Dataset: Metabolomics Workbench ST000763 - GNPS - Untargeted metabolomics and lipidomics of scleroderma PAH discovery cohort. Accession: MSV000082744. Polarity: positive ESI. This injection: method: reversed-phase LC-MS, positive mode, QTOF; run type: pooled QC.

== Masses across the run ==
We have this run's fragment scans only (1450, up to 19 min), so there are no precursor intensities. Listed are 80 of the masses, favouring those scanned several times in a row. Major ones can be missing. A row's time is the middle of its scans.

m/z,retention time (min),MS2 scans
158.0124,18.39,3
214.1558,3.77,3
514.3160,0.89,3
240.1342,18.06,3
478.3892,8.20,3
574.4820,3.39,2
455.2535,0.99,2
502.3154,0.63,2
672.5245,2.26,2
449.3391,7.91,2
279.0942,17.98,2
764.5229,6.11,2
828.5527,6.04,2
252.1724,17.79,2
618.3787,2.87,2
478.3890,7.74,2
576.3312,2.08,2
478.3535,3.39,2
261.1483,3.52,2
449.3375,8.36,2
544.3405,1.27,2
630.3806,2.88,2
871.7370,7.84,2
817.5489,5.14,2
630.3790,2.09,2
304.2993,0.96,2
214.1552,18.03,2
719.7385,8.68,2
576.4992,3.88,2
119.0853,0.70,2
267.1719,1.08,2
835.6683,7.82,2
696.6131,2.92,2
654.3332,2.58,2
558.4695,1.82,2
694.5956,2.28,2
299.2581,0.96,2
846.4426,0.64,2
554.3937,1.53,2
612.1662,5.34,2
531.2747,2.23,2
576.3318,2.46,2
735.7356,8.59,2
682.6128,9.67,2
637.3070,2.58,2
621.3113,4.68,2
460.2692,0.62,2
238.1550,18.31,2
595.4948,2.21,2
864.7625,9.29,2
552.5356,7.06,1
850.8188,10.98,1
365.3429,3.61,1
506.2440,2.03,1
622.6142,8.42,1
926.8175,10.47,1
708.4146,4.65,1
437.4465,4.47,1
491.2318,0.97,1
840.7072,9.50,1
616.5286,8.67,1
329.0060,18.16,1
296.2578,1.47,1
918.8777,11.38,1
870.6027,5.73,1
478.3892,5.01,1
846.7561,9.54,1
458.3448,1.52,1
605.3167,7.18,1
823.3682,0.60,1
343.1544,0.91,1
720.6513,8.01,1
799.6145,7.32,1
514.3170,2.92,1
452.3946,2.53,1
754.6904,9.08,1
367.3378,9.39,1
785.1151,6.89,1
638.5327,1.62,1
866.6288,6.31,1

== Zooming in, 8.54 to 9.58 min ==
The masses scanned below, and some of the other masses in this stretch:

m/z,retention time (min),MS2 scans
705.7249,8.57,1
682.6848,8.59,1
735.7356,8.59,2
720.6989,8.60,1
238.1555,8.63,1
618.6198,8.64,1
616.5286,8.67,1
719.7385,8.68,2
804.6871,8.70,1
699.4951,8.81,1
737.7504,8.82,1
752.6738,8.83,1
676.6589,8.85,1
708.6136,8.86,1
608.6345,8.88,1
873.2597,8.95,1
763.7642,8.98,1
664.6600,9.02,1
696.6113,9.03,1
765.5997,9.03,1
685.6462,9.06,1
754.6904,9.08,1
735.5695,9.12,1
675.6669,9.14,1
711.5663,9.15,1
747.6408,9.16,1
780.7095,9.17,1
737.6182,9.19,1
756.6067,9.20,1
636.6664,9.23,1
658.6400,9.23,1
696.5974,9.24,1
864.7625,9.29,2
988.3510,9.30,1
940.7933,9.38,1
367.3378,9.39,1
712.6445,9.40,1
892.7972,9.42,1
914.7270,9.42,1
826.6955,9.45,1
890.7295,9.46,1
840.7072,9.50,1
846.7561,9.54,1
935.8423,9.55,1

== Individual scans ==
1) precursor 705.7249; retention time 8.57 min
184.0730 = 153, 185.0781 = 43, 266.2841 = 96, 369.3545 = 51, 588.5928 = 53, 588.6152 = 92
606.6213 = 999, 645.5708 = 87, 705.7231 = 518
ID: Formula candidates: C46H93N2O2+, score 0.28.

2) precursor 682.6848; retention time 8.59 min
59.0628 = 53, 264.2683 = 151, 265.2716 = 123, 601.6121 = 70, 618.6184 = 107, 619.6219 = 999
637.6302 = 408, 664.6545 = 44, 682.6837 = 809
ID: Formula candidates: C47H88NO+, score 0.80. Assuming C47H88NO+: fragments: 637.6302 C45H81O+, 619.6219 C45H79+, 264.2683 C18H34N+.

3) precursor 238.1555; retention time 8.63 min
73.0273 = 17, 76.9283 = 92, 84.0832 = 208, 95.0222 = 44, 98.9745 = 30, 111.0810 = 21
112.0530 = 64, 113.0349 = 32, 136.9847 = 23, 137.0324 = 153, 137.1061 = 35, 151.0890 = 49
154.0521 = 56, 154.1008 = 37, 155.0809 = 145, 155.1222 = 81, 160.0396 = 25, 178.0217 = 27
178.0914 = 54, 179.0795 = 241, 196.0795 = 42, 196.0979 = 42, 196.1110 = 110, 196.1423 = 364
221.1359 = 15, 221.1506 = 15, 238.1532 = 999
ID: Low-mass fragments fit 113.0349 C4H5N2O2+, 111.0810 C7H11O+.

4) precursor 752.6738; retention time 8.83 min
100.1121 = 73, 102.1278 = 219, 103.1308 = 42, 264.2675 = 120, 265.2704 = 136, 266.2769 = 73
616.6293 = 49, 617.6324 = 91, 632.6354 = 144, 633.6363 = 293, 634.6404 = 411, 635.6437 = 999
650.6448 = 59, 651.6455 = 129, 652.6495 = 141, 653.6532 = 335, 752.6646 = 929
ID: Low-mass fragments fit 102.1278 C6H16N+, 100.1121 C6H14N+.

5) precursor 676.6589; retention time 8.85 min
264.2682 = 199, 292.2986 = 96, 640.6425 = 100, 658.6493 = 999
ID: A weak lead: Cer 44:2;O2, C44H85NO3, [M+H]+.
Fragment ions:
264.2682 C18H34N+
292.2986 C20H38N+
640.6425 C44H82NO+
658.6493 C44H84NO2+

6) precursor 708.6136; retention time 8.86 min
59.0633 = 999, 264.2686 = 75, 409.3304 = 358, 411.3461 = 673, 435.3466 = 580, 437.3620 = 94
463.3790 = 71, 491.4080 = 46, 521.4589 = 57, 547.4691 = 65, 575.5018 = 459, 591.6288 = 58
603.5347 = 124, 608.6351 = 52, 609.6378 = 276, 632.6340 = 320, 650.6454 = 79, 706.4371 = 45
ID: Composition C43H82NO6+; not identified further. Class: Glycerolipids.
Fragment ions:
264.2686 C18H34N+
409.3304 C25H45O4+
411.3461 C25H47O4+
435.3466 C27H47O4+
437.3620 C27H49O4+
463.3790 C29H51O4+
491.4080 C31H55O4+
521.4589 C33H61O4+
575.5018 C37H67O4+
603.5347 C39H71O4+
608.6351 C40H82NO2+

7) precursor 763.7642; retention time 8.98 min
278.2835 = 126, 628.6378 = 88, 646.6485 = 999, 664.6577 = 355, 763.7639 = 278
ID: C49H99N2O3+; most likely C49H95NO3 as [M+NH4]+. No structure assigned.
Fragment ions:
278.2835 C19H36N+
646.6485 C43H84NO2+
664.6577 C43H86NO3+
763.7639 C49H99N2O3+ precursor

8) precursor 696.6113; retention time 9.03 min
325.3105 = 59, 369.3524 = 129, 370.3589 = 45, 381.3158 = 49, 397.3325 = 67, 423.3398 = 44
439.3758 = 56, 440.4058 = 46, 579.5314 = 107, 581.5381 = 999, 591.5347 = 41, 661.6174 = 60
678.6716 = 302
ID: Reads as inorganic or metal-containing ion.

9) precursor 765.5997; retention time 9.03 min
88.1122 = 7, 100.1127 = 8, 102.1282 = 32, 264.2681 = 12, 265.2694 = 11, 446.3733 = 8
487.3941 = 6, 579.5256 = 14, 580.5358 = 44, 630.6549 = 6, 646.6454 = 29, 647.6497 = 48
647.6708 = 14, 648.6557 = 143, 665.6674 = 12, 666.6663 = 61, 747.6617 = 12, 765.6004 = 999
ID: Composition C47H82NaO6+; not identified further. This ion alone may not settle the call.

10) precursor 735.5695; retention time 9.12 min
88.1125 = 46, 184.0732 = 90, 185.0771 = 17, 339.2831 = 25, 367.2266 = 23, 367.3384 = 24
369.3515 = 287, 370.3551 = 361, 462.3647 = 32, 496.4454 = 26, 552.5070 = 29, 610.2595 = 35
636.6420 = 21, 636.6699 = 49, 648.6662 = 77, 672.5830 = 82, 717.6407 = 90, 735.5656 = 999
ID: Composition C49H76NaO3+; not identified further. This ion alone may not settle the call.

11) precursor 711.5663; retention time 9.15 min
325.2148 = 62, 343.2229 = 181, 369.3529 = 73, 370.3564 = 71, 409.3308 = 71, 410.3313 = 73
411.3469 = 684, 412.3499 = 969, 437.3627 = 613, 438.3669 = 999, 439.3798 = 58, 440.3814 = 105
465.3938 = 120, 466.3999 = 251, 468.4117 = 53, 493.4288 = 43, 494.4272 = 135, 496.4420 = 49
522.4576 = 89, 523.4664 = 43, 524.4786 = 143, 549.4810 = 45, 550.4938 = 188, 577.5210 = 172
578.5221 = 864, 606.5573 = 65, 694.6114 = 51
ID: Tentative composition C47H76NaO3+. This ion alone may not settle the call.

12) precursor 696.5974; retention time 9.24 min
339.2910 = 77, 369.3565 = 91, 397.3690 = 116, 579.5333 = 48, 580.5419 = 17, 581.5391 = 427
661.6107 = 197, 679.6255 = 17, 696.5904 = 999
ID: Tentative composition C45H78NO4+. Class: Steroids and steroid derivatives.
Fragment ions:
339.2910 C21H39O3+
397.3690 C25H49O3+
579.5333 C37H71O4+
696.5904 C45H78NO4+ precursor

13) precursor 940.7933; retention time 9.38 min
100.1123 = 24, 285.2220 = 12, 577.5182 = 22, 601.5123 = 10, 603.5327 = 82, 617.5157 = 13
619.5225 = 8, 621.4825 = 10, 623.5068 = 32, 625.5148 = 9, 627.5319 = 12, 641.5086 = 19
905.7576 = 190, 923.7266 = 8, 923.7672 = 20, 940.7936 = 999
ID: Tentative composition C59H106NO7+.
Fragment ions:
285.2220 C20H29O+
577.5182 C37H69O4+
603.5327 C39H71O4+
617.5157 C39H69O5+
623.5068 C41H67O4+
905.7576 C59H101O6+
923.7672 C59H103O7+
940.7936 C59H106NO7+ precursor

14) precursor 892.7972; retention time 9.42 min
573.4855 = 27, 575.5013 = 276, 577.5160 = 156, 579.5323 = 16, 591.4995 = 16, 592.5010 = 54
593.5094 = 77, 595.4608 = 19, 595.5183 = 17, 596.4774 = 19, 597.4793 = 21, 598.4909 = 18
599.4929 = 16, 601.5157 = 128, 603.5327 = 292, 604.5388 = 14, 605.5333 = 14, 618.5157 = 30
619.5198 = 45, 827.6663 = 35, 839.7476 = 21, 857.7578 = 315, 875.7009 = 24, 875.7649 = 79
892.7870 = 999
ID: [M+NH4]+ of C55H102O7; a weak lead is CCCCCC=CCC=CCCCCCCCC(=O)OCC(CO)OC(=O)CCCCCC(CCCCCCCCCCC)OC(=O)CCCCCCCCCCCCCCC or something close to it. A better scan would help confirm this.
Fragment ions:
575.5013 C37H67O4+
579.5323 C37H71O4+
591.4995 C37H67O5+
595.4608 C35H63O7+
603.5327 C39H71O4+
605.5333 C35H73O7+
619.5198 C38H69NO5+•
839.7476 C55H99O5+
857.7578 C55H101O6+
892.7870 C55H106NO7+ precursor

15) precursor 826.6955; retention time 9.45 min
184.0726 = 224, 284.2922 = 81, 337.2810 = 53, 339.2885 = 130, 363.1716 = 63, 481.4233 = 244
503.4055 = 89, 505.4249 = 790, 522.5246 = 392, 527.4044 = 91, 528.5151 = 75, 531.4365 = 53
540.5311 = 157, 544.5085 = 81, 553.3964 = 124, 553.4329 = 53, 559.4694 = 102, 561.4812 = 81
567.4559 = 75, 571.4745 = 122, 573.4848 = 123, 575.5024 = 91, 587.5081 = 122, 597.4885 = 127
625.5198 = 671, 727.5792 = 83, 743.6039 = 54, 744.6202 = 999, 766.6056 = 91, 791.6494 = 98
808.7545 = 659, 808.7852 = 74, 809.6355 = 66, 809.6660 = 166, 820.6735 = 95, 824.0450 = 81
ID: Tentative composition C52H92NO6+. A better scan would help confirm this.
Fragment ions:
339.2885 C21H39O3+
481.4233 C30H57O4+
505.4249 C32H57O4+
522.5246 C34H68NO2+
528.5151 C36H66NO+
544.5085 C36H66NO2+
571.4745 C37H63O4+
575.5024 C37H67O4+
597.4885 C39H65O4+
625.5198 C41H69O4+
809.6660 C52H89O6+

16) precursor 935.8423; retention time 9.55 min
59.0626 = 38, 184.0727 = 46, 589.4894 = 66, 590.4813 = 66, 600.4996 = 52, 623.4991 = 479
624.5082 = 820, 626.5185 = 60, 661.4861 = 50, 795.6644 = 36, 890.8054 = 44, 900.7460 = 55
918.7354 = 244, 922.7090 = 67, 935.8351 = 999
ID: Tentative composition C57H111N2O7+. This ion alone may not settle the call.
Fragment ions:
623.4991 C36H67N2O6+
624.5082 C36H68N2O6+•
935.8351 C57H111N2O7+ precursor

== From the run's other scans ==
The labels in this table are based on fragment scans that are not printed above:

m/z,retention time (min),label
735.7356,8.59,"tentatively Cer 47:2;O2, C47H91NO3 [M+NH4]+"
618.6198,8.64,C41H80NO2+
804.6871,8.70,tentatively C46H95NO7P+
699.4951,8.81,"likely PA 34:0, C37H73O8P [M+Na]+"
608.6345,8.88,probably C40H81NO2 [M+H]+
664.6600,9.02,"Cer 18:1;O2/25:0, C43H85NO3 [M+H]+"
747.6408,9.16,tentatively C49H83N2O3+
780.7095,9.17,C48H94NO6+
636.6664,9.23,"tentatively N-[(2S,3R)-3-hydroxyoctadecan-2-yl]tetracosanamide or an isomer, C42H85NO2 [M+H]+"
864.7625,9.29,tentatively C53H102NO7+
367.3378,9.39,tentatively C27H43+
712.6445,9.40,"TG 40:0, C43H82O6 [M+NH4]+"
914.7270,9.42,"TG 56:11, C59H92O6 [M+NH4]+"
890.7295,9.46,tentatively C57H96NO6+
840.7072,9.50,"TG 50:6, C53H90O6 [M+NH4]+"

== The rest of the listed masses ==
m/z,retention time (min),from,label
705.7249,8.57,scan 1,not assigned
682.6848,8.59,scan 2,not assigned
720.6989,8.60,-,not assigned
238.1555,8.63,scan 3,not assigned
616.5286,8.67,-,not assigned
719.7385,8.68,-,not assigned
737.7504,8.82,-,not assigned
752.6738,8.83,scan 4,not assigned
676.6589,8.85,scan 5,"tentatively Cer 44:2;O2, C44H85NO3 [M+H]+"
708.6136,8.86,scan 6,C43H82NO6+
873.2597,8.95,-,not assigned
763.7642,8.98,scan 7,probably C49H95NO3 [M+NH4]+
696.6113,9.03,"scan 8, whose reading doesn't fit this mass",not assigned
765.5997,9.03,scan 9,probably C47H82NaO6+
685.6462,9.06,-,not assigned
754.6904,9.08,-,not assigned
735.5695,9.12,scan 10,probably C49H76NaO3+
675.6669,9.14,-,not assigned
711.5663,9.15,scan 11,tentatively C47H76NaO3+
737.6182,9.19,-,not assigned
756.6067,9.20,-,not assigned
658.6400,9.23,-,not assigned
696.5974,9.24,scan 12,tentatively C45H78NO4+
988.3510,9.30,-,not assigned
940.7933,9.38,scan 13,tentatively C59H106NO7+
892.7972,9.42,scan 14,"tentatively CCCCCC=CCC=CCCCCCCCC(=O)OCC(CO)OC(=O)CCCCCC(CCCCCCCCCCC)OC(=O)CCCCCCCCCCCCCCC or an isomer, C55H102O7 [M+NH4]+"
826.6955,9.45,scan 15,tentatively C52H92NO6+
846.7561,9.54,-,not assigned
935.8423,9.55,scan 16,tentatively C57H111N2O7+